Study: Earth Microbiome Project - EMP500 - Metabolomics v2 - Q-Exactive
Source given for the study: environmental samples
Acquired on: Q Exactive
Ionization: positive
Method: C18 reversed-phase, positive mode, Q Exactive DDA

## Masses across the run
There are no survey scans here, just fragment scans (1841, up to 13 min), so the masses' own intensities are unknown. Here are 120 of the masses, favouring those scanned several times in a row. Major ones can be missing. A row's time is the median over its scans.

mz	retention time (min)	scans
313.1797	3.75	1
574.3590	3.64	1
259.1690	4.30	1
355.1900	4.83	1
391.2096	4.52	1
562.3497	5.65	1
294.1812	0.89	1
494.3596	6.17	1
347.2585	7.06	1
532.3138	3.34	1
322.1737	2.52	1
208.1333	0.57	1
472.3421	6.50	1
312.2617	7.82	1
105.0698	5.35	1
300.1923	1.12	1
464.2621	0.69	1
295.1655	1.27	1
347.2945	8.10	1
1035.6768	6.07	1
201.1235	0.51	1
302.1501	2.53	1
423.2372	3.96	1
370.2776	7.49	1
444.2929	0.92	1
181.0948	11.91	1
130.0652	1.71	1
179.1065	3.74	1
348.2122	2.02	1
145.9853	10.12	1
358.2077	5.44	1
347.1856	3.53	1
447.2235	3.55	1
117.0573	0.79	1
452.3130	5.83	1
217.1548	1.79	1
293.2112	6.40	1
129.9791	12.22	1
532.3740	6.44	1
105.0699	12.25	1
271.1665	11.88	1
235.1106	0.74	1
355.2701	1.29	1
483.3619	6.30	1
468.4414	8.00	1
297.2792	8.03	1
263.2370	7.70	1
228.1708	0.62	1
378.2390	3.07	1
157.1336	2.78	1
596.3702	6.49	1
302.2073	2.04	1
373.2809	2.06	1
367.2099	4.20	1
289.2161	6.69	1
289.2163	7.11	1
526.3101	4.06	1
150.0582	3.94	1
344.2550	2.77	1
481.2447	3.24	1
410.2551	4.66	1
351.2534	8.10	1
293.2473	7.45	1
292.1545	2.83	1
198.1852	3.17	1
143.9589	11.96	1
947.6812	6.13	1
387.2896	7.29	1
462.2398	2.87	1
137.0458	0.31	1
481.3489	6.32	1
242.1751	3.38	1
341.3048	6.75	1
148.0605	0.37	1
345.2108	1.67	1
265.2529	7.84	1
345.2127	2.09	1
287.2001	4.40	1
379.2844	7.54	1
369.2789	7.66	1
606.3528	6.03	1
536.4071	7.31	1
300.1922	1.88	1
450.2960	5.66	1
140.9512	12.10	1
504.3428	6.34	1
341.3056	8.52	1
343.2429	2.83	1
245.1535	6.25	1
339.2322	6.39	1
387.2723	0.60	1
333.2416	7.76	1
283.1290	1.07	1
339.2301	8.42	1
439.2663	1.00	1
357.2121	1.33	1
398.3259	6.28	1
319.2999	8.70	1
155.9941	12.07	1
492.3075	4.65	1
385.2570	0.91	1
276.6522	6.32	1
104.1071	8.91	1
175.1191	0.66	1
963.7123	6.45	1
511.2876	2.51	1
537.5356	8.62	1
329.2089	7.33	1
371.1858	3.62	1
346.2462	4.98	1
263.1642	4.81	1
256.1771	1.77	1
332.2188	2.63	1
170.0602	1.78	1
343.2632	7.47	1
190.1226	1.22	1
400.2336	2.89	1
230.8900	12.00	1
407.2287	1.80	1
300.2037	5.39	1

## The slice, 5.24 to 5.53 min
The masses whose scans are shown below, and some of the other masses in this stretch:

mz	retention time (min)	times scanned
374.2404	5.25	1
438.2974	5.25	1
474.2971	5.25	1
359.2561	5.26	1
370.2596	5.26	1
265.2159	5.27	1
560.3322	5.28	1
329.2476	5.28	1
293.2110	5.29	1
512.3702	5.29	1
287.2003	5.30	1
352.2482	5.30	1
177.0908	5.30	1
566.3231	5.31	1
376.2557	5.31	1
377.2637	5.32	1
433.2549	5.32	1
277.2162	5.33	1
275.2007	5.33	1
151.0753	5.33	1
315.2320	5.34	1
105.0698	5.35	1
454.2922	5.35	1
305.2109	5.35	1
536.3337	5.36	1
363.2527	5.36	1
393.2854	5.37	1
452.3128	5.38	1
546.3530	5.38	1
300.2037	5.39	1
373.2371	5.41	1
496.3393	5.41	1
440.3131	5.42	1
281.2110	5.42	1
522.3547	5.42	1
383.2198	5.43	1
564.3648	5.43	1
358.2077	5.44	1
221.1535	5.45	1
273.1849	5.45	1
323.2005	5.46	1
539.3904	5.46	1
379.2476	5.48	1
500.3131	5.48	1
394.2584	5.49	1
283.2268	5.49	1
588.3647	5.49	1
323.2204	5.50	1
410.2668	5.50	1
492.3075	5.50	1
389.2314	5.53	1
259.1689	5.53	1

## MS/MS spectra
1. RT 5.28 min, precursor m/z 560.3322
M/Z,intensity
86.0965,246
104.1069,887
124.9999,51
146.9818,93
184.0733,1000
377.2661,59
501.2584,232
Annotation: Mass differences fit C3H9N to 501.2584. Tentative formulas, best first: C26H52NNaO8P+, score 0.63. The first would be C26H52NO8P as [M+Na]+. Assuming C26H52NNaO8P+: fragment formulas: 501.2584 C23H43NaO8P+, 377.2661 C21H38NaO4+, 146.9818 C2H5NaO4P+, 104.1069 C5H14NO+, 86.0965 C5H12N+.

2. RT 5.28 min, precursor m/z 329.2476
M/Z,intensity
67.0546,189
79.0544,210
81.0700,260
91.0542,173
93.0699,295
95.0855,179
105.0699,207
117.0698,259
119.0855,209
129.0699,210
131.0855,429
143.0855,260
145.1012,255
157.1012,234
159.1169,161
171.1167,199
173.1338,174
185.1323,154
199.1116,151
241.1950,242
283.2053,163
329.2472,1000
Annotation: The ion is C22H33O2+. Estimated probability 1.00.
Peak assignments:
- 67.0546 = C5H7+
- 79.0544 = C6H7+
- 81.0700 = C6H9+
- 91.0542 = C7H7+
- 93.0699 = C7H9+
- 95.0855 = C7H11+
- 105.0699 = C8H9+
- 117.0698 = C9H9+
- 119.0855 = C9H11+
- 129.0699 = C10H9+
- 131.0855 = C10H11+
- 143.0855 = C11H11+
- 145.1012 = C11H13+
- 157.1012 = C12H13+
- 159.1169 = C12H15+
- 171.1167 = C13H15+
- 185.1323 = C14H17+
- 199.1116 = C14H15O+
- 241.1950 = C18H25+
- 283.2053 = C20H27O+
- 329.2472 = C22H33O2+ precursor

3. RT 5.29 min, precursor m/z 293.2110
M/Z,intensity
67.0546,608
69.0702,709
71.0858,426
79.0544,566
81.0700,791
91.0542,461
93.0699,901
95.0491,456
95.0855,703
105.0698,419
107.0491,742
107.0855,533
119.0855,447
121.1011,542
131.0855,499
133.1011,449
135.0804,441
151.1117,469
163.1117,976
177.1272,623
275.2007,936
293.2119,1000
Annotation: The ion is C18H29O3+. Estimated probability 0.99.
Peak assignments:
- 67.0546 = C5H7+
- 69.0702 = C5H9+
- 71.0858 = C5H11+
- 79.0544 = C6H7+
- 81.0700 = C6H9+
- 91.0542 = C7H7+
- 93.0699 = C7H9+
- 95.0491 = C6H7O+
- 95.0855 = C7H11+
- 105.0698 = C8H9+
- 107.0491 = C7H7O+
- 107.0855 = C8H11+
- 119.0855 = C9H11+
- 121.1011 = C9H13+
- 131.0855 = C10H11+
- 133.1011 = C10H13+
- 135.0804 = C9H11O+
- 151.1117 = C10H15O+
- 163.1117 = C11H15O+
- 177.1272 = C12H17O+
- 275.2007 = C18H27O2+
- 293.2119 = C18H29O3+ precursor

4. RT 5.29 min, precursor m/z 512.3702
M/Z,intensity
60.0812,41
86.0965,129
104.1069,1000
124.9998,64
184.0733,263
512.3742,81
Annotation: The ion is C25H55NO7P+. Estimated probability 0.99. Likely class: Glycerophospholipids.
Peak assignments:
- 60.0812 = C3H10N+
- 86.0965 = C5H12N+
- 104.1069 = C5H14NO+
- 124.9998 = C2H6O4P+
- 184.0733 = C5H15NO4P+
- 512.3742 = C25H55NO7P+ precursor

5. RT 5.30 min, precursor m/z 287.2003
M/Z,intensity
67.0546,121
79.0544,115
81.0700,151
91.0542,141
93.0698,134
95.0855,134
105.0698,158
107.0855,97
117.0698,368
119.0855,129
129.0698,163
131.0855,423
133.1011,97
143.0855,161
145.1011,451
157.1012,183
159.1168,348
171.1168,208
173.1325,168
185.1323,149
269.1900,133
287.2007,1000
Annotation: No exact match. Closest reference: FA 20:5;O ([M+H-H2O]+ 301.2162), shifted by -14.0157 (-CH2). Ion formula C19H27O2+. The scaffold is a hypothesis.
Peak assignments:
- 67.0546 = C5H7+
- 79.0544 = C6H7+
- 81.0700 = C6H9+
- 91.0542 = C7H7+
- 93.0698 = C7H9+
- 95.0855 = C7H11+
- 105.0698 = C8H9+
- 107.0855 = C8H11+
- 117.0698 = C9H9+
- 119.0855 = C9H11+
- 129.0698 = C10H9+
- 131.0855 = C10H11+
- 133.1011 = C10H13+
- 143.0855 = C11H11+
- 145.1011 = C11H13+
- 157.1012 = C12H13+
- 159.1168 = C12H15+
- 171.1168 = C13H15+
- 173.1325 = C13H17+
- 185.1323 = C14H17+
- 269.1900 = C19H25O+
- 287.2007 = C19H27O2+ precursor

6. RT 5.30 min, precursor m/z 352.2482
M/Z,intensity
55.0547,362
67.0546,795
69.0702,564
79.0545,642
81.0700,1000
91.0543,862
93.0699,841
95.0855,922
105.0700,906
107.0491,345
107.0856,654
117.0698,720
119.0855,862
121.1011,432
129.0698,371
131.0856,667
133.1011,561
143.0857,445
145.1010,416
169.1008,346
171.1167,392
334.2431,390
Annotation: The ion is C20H34NO4+. Estimated probability 1.00.
Peak assignments:
- 55.0547 = C4H7+
- 67.0546 = C5H7+
- 69.0702 = C5H9+
- 79.0545 = C6H7+
- 81.0700 = C6H9+
- 91.0543 = C7H7+
- 93.0699 = C7H9+
- 95.0855 = C7H11+
- 105.0700 = C8H9+
- 107.0491 = C7H7O+
- 107.0856 = C8H11+
- 117.0698 = C9H9+
- 119.0855 = C9H11+
- 121.1011 = C9H13+
- 129.0698 = C10H9+
- 131.0856 = C10H11+
- 133.1011 = C10H13+
- 143.0857 = C11H11+
- 145.1010 = C11H13+
- 169.1008 = C13H13+
- 171.1167 = C13H15+

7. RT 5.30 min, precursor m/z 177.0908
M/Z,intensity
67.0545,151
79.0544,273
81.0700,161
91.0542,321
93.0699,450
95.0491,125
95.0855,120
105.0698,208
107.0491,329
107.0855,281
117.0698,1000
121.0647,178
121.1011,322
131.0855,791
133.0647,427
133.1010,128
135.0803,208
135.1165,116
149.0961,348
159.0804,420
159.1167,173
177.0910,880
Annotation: The ion is C11H13O2+. Estimated probability 1.00.
Peak assignments:
- 67.0545 = C5H7+
- 79.0544 = C6H7+
- 81.0700 = C6H9+
- 91.0542 = C7H7+
- 93.0699 = C7H9+
- 95.0491 = C6H7O+
- 95.0855 = C7H11+
- 105.0698 = C8H9+
- 107.0491 = C7H7O+
- 107.0855 = C8H11+
- 117.0698 = C9H9+
- 121.0647 = C8H9O+
- 121.1011 = C9H13+
- 131.0855 = C10H11+
- 133.0647 = C9H9O+
- 133.1010 = C10H13+
- 135.0803 = C9H11O+
- 149.0961 = C10H13O+
- 159.0804 = C11H11O+
- 177.0910 = C11H13O2+ precursor

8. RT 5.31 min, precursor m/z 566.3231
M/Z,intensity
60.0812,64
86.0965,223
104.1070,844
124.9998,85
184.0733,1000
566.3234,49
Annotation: The ion is C28H50NNaO7P+. Estimated probability 0.98. Likely class: Glycerophospholipids.
Peak assignments:
- 60.0812 = C3H10N+
- 86.0965 = C5H12N+
- 104.1070 = C5H14NO+
- 566.3234 = C28H50NNaO7P+ precursor

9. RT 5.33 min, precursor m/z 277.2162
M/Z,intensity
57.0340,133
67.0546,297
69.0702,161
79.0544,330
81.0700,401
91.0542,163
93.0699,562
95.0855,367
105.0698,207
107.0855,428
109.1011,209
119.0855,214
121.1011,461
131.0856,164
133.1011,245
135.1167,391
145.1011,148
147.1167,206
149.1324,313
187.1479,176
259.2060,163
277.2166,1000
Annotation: The ion is C18H29O2+. Estimated probability 1.00.
Peak assignments:
- 57.0340 = C3H5O+
- 67.0546 = C5H7+
- 69.0702 = C5H9+
- 79.0544 = C6H7+
- 81.0700 = C6H9+
- 91.0542 = C7H7+
- 93.0699 = C7H9+
- 95.0855 = C7H11+
- 105.0698 = C8H9+
- 107.0855 = C8H11+
- 109.1011 = C8H13+
- 119.0855 = C9H11+
- 121.1011 = C9H13+
- 131.0856 = C10H11+
- 133.1011 = C10H13+
- 135.1167 = C10H15+
- 145.1011 = C11H13+
- 147.1167 = C11H15+
- 149.1324 = C11H17+
- 187.1479 = C14H19+
- 259.2060 = C18H27O+
- 277.2166 = C18H29O2+ precursor

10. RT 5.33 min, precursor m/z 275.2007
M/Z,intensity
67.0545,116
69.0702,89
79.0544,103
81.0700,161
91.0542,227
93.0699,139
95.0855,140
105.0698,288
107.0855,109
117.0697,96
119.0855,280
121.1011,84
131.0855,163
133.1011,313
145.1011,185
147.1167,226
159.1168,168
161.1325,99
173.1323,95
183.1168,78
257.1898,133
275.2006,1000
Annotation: The ion is C18H27O2+. Estimated probability 1.00. Likely class: Fatty Acyls.
Peak assignments:
- 67.0545 = C5H7+
- 69.0702 = C5H9+
- 79.0544 = C6H7+
- 81.0700 = C6H9+
- 91.0542 = C7H7+
- 93.0699 = C7H9+
- 95.0855 = C7H11+
- 105.0698 = C8H9+
- 107.0855 = C8H11+
- 117.0697 = C9H9+
- 119.0855 = C9H11+
- 121.1011 = C9H13+
- 131.0855 = C10H11+
- 133.1011 = C10H13+
- 145.1011 = C11H13+
- 147.1167 = C11H15+
- 159.1168 = C12H15+
- 161.1325 = C12H17+
- 173.1323 = C13H17+
- 257.1898 = C18H25O+
- 275.2006 = C18H27O2+ precursor

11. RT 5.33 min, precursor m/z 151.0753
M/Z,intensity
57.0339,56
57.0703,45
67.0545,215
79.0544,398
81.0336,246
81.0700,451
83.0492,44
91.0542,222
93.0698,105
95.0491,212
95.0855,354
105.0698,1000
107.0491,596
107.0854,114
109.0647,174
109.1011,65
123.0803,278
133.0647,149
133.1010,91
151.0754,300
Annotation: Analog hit: 2-(hydroxymethyl)benzoic acid | O=C(O)c1ccccc1CO | [M+H]+ | delta -1.9793 | +CH2 -O. Likely C9H10O2, observed as [M+H]+. The scaffold is a hypothesis.
Peak assignments:
- 57.0339 = C3H5O+
- 67.0545 = C5H7+
- 79.0544 = C6H7+
- 81.0336 = C5H5O+
- 81.0700 = C6H9+
- 83.0492 = C5H7O+
- 91.0542 = C7H7+
- 93.0698 = C7H9+
- 95.0491 = C6H7O+
- 95.0855 = C7H11+
- 105.0698 = C8H9+
- 107.0491 = C7H7O+
- 107.0854 = C8H11+
- 109.0647 = C7H9O+
- 123.0803 = C8H11O+
- 133.0647 = C9H9O+
- 151.0754 = C9H11O2+ precursor

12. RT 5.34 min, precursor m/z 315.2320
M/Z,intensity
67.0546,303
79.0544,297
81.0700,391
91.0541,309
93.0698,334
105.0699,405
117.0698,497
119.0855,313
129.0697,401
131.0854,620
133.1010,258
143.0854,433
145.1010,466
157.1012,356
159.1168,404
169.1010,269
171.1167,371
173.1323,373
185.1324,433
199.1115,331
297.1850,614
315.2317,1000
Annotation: The ion is C21H31O2+. Estimated probability 0.92.
Peak assignments:
- 67.0546 = C5H7+
- 79.0544 = C6H7+
- 81.0700 = C6H9+
- 91.0541 = C7H7+
- 93.0698 = C7H9+
- 105.0699 = C8H9+
- 117.0698 = C9H9+
- 119.0855 = C9H11+
- 129.0697 = C10H9+
- 131.0854 = C10H11+
- 133.1010 = C10H13+
- 143.0854 = C11H11+
- 145.1010 = C11H13+
- 157.1012 = C12H13+
- 159.1168 = C12H15+
- 169.1010 = C13H13+
- 171.1167 = C13H15+
- 173.1323 = C13H17+
- 185.1324 = C14H17+
- 199.1115 = C14H15O+
- 315.2317 = C21H31O2+ precursor

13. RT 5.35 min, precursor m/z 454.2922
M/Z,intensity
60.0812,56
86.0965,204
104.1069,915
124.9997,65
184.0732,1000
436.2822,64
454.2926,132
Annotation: Lipid: LPC 13:0 (C21H44NO7P, [M+H]+).
Peak assignments:
- 60.0812 = C3H10N+
- 86.0965 = C5H12N+
- 104.1069 = C5H14NO+
- 124.9997 = C2H6O4P+
- 184.0732 = C5H15NO4P+
- 436.2822 = C21H43NO6P+
- 454.2926 = C21H45NO7P+ precursor

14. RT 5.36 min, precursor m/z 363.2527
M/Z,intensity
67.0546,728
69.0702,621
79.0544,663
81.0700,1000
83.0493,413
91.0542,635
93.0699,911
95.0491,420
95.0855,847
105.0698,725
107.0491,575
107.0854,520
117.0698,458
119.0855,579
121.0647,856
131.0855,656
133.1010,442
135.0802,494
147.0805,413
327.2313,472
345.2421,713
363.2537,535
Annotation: The ion is C22H35O4+. Estimated probability 1.00.
Peak assignments:
- 67.0546 = C5H7+
- 69.0702 = C5H9+
- 79.0544 = C6H7+
- 81.0700 = C6H9+
- 83.0493 = C5H7O+
- 91.0542 = C7H7+
- 93.0699 = C7H9+
- 95.0491 = C6H7O+
- 95.0855 = C7H11+
- 105.0698 = C8H9+
- 107.0491 = C7H7O+
- 107.0854 = C8H11+
- 117.0698 = C9H9+
- 119.0855 = C9H11+
- 121.0647 = C8H9O+
- 131.0855 = C10H11+
- 133.1010 = C10H13+
- 135.0802 = C9H11O+
- 147.0805 = C10H11O+
- 327.2313 = C22H31O2+
- 345.2421 = C22H33O3+
- 363.2537 = C22H35O4+ precursor

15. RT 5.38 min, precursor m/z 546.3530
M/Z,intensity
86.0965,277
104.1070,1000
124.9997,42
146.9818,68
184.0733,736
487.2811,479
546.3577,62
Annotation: Best ion formula, uncertain: C26H54NNaO7P+. Estimated probability 0.67. Likely class: Glycerophospholipids.
Peak assignments:
- 86.0965 = C5H12N+
- 104.1070 = C5H14NO+
- 146.9818 = C2H5NaO4P+
- 487.2811 = C23H45NaO7P+
- 546.3577 = C26H54NNaO7P+ precursor

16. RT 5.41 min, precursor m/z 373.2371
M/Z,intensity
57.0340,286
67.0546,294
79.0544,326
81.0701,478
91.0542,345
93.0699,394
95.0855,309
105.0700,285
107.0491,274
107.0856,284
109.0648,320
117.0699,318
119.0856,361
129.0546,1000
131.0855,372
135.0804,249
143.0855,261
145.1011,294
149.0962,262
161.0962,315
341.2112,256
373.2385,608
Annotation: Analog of Canrenoic acid (CC12CCC(=O)C=C1C=CC1C2CCC2(C)C1CCC2(O)CCC(=O)O); mass difference +14.0157, +CH2. That gives C23H32O4 ([M+H]+). Treat the relationship as a lead only.
Peak assignments:
- 67.0546 = C5H7+
- 79.0544 = C6H7+
- 81.0701 = C6H9+
- 91.0542 = C7H7+
- 93.0699 = C7H9+
- 95.0855 = C7H11+
- 105.0700 = C8H9+
- 107.0491 = C7H7O+
- 107.0856 = C8H11+
- 109.0648 = C7H9O+
- 117.0699 = C9H9+
- 119.0856 = C9H11+
- 131.0855 = C10H11+
- 135.0804 = C9H11O+
- 143.0855 = C11H11+
- 145.1011 = C11H13+
- 149.0962 = C10H13O+
- 161.0962 = C11H13O+
- 373.2385 = C23H33O4+ precursor

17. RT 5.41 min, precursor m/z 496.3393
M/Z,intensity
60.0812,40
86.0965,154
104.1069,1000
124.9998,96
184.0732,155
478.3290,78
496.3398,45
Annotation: LPC 16:0, C24H50NO7P, [M+H]+ (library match). (lysophosphatidylcholine).
Peak assignments:
- 60.0812 = C3H10N+
- 86.0965 = C5H12N+
- 104.1069 = C5H14NO+
- 124.9998 = C2H6O4P+
- 184.0732 = C5H15NO4P+
- 478.3290 = C24H49NO6P+
- 496.3398 = C24H51NO7P+ precursor

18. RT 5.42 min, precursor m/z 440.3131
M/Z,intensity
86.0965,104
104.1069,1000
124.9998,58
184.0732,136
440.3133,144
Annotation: Likely formula C21H46NO6P ([M+H]+, ion C21H47NO6P+). Estimated probability 0.98. Likely class: Glycerophospholipids.
Peak assignments:
- 86.0965 = C5H12N+
- 104.1069 = C5H14NO+
- 124.9998 = C2H6O4P+
- 184.0732 = C5H15NO4P+
- 440.3133 = C21H47NO6P+ precursor

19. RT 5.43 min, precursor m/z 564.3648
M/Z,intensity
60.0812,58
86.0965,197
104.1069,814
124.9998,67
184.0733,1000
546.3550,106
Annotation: Lipid PC 20:1 (C28H54NO8P, [M+H]+); chains and positions are not fixed. Estimated probability 0.96.
Peak assignments:
- 60.0812 = C3H10N+
- 86.0965 = C5H12N+
- 104.1069 = C5H14NO+
- 124.9998 = C2H6O4P+
- 184.0733 = C5H15NO4P+
- 546.3550 = C28H53NO7P+

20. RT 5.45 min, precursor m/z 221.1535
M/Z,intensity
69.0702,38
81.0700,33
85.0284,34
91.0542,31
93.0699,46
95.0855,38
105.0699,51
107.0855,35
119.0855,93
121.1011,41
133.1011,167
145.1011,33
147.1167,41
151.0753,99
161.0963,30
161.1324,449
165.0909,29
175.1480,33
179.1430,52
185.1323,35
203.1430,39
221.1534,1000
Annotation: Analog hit: Walleminone | C=C1CC(O)C(O)C(C)C(=O)CC2C1CC2(C)C | [M+H-H2O]+ | delta -14.0157 | -CH2. Ion formula C14H21O2+. Treat the relationship as a lead only.
Peak assignments:
- 69.0702 = C5H9+
- 81.0700 = C6H9+
- 91.0542 = C7H7+
- 93.0699 = C7H9+
- 95.0855 = C7H11+
- 105.0699 = C8H9+
- 107.0855 = C8H11+
- 119.0855 = C9H11+
- 121.1011 = C9H13+
- 133.1011 = C10H13+
- 145.1011 = C11H13+
- 147.1167 = C11H15+
- 151.0753 = C9H11O2+
- 161.0963 = C11H13O+
- 161.1324 = C12H17+
- 165.0909 = C10H13O2+
- 175.1480 = C13H19+
- 185.1323 = C14H17+
- 203.1430 = C14H19O+
- 221.1534 = C14H21O2+ precursor

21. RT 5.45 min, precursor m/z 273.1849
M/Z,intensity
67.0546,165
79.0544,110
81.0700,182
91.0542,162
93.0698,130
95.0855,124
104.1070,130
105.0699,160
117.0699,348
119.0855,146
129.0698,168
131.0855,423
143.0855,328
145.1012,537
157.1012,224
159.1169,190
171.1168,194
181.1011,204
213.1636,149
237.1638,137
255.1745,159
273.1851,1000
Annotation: A weak lead: FA 18:5;O, C18H26O3, [M+H-H2O]+. Estimated probability 0.51.
Peak assignments:
- 67.0546 = C5H7+
- 79.0544 = C6H7+
- 81.0700 = C6H9+
- 91.0542 = C7H7+
- 93.0698 = C7H9+
- 95.0855 = C7H11+
- 105.0699 = C8H9+
- 117.0699 = C9H9+
- 119.0855 = C9H11+
- 129.0698 = C10H9+
- 131.0855 = C10H11+
- 143.0855 = C11H11+
- 145.1012 = C11H13+
- 157.1012 = C12H13+
- 159.1169 = C12H15+
- 171.1168 = C13H15+
- 213.1636 = C16H21+
- 237.1638 = C18H21+
- 255.1745 = C18H23O+
- 273.1851 = C18H25O2+ precursor

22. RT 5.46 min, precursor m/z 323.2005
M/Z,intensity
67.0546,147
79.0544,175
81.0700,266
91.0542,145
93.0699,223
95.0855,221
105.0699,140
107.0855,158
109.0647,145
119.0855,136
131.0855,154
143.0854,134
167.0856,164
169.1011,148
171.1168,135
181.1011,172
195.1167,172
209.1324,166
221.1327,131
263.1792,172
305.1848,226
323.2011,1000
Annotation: The ion is C22H27O2+. Estimated probability 0.99.
Peak assignments:
- 67.0546 = C5H7+
- 79.0544 = C6H7+
- 81.0700 = C6H9+
- 91.0542 = C7H7+
- 93.0699 = C7H9+
- 95.0855 = C7H11+
- 105.0699 = C8H9+
- 107.0855 = C8H11+
- 109.0647 = C7H9O+
- 119.0855 = C9H11+
- 131.0855 = C10H11+
- 143.0854 = C11H11+
- 167.0856 = C13H11+
- 169.1011 = C13H13+
- 171.1168 = C13H15+
- 181.1011 = C14H13+
- 195.1167 = C15H15+
- 209.1324 = C16H17+
- 221.1327 = C17H17+
- 263.1792 = C20H23+
- 323.2011 = C22H27O2+ precursor

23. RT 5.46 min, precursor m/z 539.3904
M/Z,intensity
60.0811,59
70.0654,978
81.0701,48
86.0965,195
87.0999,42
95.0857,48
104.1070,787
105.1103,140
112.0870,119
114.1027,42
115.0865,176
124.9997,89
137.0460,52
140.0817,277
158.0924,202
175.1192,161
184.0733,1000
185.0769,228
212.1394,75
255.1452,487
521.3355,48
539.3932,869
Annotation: Fragments with one fitting formula: 158.0924 C6H12N3O2+, 140.0817 C6H10N3O+, 137.0460 C5H5N4O+, 115.0865 C5H11N2O+, 112.0870 C5H10N3+, 104.1070 C5H14NO+, 86.0965 C5H12N+, 70.0654 C4H8N+, 60.0811 C3H10N+. Often a marker: 104.1070 (choline), 70.0654 (proline immonium); isomers are possible.

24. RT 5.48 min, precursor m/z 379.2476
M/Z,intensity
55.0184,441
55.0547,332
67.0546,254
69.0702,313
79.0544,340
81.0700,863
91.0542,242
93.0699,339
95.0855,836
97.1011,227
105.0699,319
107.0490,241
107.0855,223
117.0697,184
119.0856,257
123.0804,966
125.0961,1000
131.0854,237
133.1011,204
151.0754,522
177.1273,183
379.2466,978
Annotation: Likely formula C22H34O5 ([M+H]+, ion C22H35O5+). Estimated probability 0.73.
Peak assignments:
- 55.0184 = C3H3O+
- 55.0547 = C4H7+
- 67.0546 = C5H7+
- 69.0702 = C5H9+
- 79.0544 = C6H7+
- 81.0700 = C6H9+
- 91.0542 = C7H7+
- 93.0699 = C7H9+
- 95.0855 = C7H11+
- 97.1011 = C7H13+
- 105.0699 = C8H9+
- 107.0490 = C7H7O+
- 107.0855 = C8H11+
- 117.0697 = C9H9+
- 119.0856 = C9H11+
- 123.0804 = C8H11O+
- 125.0961 = C8H13O+
- 131.0854 = C10H11+
- 133.1011 = C10H13+
- 151.0754 = C9H11O2+
- 177.1273 = C12H17O+
- 379.2466 = C22H35O5+ precursor

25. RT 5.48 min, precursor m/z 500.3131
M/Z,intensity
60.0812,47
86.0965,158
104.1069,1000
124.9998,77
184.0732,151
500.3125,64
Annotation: The ion is C26H47NO6P+. Estimated probability 0.97. Likely class: Glycerophospholipids.
Peak assignments:
- 60.0812 = C3H10N+
- 86.0965 = C5H12N+
- 104.1069 = C5H14NO+
- 124.9998 = C2H6O4P+
- 184.0732 = C5H15NO4P+
- 500.3125 = C26H47NO6P+ precursor

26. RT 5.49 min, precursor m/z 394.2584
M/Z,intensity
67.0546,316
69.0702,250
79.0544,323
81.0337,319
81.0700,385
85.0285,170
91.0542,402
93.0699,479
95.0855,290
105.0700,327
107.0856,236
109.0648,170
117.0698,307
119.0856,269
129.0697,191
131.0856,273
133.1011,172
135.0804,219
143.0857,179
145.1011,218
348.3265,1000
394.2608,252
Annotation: Likely formula C22H32O5 ([M+NH4]+, ion C22H36NO5+). Estimated probability 0.91.
Peak assignments:
- 67.0546 = C5H7+
- 69.0702 = C5H9+
- 79.0544 = C6H7+
- 81.0337 = C5H5O+
- 81.0700 = C6H9+
- 85.0285 = C4H5O2+
- 91.0542 = C7H7+
- 93.0699 = C7H9+
- 95.0855 = C7H11+
- 105.0700 = C8H9+
- 107.0856 = C8H11+
- 109.0648 = C7H9O+
- 117.0698 = C9H9+
- 119.0856 = C9H11+
- 129.0697 = C10H9+
- 131.0856 = C10H11+
- 133.1011 = C10H13+
- 135.0804 = C9H11O+
- 143.0857 = C11H11+
- 145.1011 = C11H13+
- 394.2608 = C22H36NO5+ precursor

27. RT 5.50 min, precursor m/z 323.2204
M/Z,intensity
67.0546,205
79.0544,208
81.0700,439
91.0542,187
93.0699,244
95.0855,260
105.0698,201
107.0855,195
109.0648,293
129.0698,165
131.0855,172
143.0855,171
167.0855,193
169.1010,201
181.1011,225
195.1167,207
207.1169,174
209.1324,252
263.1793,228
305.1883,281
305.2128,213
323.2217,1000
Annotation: Best ion formula, uncertain: C19H31O4+. This scan alone may not settle the call. Estimated probability 0.86.
Peak assignments:
- 67.0546 = C5H7+
- 79.0544 = C6H7+
- 81.0700 = C6H9+
- 91.0542 = C7H7+
- 93.0699 = C7H9+
- 95.0855 = C7H11+
- 105.0698 = C8H9+
- 107.0855 = C8H11+
- 109.0648 = C7H9O+
- 129.0698 = C10H9+
- 131.0855 = C10H11+
- 143.0855 = C11H11+
- 167.0855 = C13H11+
- 169.1010 = C13H13+
- 207.1169 = C16H15+
- 209.1324 = C16H17+
- 323.2217 = C19H31O4+ precursor

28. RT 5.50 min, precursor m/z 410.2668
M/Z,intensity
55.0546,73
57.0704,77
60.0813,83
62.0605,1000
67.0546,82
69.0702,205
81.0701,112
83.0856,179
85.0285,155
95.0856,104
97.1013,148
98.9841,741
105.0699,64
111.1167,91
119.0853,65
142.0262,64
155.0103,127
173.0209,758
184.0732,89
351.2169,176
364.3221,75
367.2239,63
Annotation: A weak lead: LPE O-14:1, C19H40NO6P, [M+H]+. Estimated probability 0.59.
Peak assignments:
- 55.0546 = C4H7+
- 57.0704 = C4H9+
- 60.0813 = C3H10N+
- 62.0605 = C2H8NO+
- 67.0546 = C5H7+
- 69.0702 = C5H9+
- 81.0701 = C6H9+
- 83.0856 = C6H11+
- 85.0285 = C4H5O2+
- 95.0856 = C7H11+
- 97.1013 = C7H13+
- 98.9841 = H4O4P+
- 105.0699 = C8H9+
- 111.1167 = C8H15+
- 119.0853 = C9H11+
- 142.0262 = C2H9NO4P+
- 155.0103 = C3H8O5P+
- 173.0209 = C3H10O6P+
- 184.0732 = C5H15NO4P+
- 367.2239 = C17H36O6P+

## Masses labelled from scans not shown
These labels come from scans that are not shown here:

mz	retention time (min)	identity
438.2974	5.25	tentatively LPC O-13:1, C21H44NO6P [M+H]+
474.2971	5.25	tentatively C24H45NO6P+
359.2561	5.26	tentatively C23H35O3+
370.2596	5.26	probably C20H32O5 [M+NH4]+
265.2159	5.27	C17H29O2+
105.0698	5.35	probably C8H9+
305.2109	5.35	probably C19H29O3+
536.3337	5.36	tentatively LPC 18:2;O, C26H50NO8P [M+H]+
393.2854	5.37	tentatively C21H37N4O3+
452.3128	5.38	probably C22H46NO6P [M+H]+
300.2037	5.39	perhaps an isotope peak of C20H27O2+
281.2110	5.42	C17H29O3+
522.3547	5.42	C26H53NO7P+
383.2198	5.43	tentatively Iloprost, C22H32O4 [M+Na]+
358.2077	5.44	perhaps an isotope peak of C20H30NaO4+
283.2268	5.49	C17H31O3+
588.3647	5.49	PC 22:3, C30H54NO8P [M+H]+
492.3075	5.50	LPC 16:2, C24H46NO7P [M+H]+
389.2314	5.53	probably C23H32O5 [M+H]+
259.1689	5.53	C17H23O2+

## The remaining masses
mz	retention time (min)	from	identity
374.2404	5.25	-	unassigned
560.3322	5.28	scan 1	unassigned
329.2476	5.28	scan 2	C22H33O2+
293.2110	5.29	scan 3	C18H29O3+
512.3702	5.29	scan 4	C25H55NO7P+
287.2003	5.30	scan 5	C19H27O2+
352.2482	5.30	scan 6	C20H34NO4+
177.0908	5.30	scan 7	C11H13O2+
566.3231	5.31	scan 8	C28H50NNaO7P+
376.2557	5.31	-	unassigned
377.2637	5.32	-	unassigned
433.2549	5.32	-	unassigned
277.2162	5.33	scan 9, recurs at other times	C18H29O2+ (perhaps background, or a peak's tail)
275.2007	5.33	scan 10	C18H27O2+
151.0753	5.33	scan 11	probably C9H10O2 [M+H]+
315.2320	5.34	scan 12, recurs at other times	C21H31O2+ (perhaps background, or a peak's tail)
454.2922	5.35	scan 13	LPC 13:0, C21H44NO7P [M+H]+
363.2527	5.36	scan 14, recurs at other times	C22H35O4+ (perhaps background, or a peak's tail)
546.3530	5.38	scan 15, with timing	tentatively C26H54NNaO7P+, though it may just be [M+H-H2O]+ of the molecule that gives 564.3648 (PC 20:1)
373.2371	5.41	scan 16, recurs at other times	probably C23H32O4 [M+H]+ (perhaps background, or a peak's tail)
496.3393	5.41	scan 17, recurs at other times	putatively LPC 16:0, C24H50NO7P [M+H]+ (perhaps background, or a peak's tail)
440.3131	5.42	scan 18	probably C21H46NO6P [M+H]+
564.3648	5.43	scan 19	PC 20:1, C28H54NO8P [M+H]+
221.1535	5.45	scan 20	C14H21O2+
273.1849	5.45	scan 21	tentatively FA 18:5;O, C18H26O3 [M+H-H2O]+
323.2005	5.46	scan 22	C22H27O2+
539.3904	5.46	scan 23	unassigned
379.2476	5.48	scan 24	probably C22H34O5 [M+H]+
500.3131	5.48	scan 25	C26H47NO6P+
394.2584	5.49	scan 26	probably C22H32O5 [M+NH4]+
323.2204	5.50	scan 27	tentatively C19H31O4+
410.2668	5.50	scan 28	tentatively LPE O-14:1, C19H40NO6P [M+H]+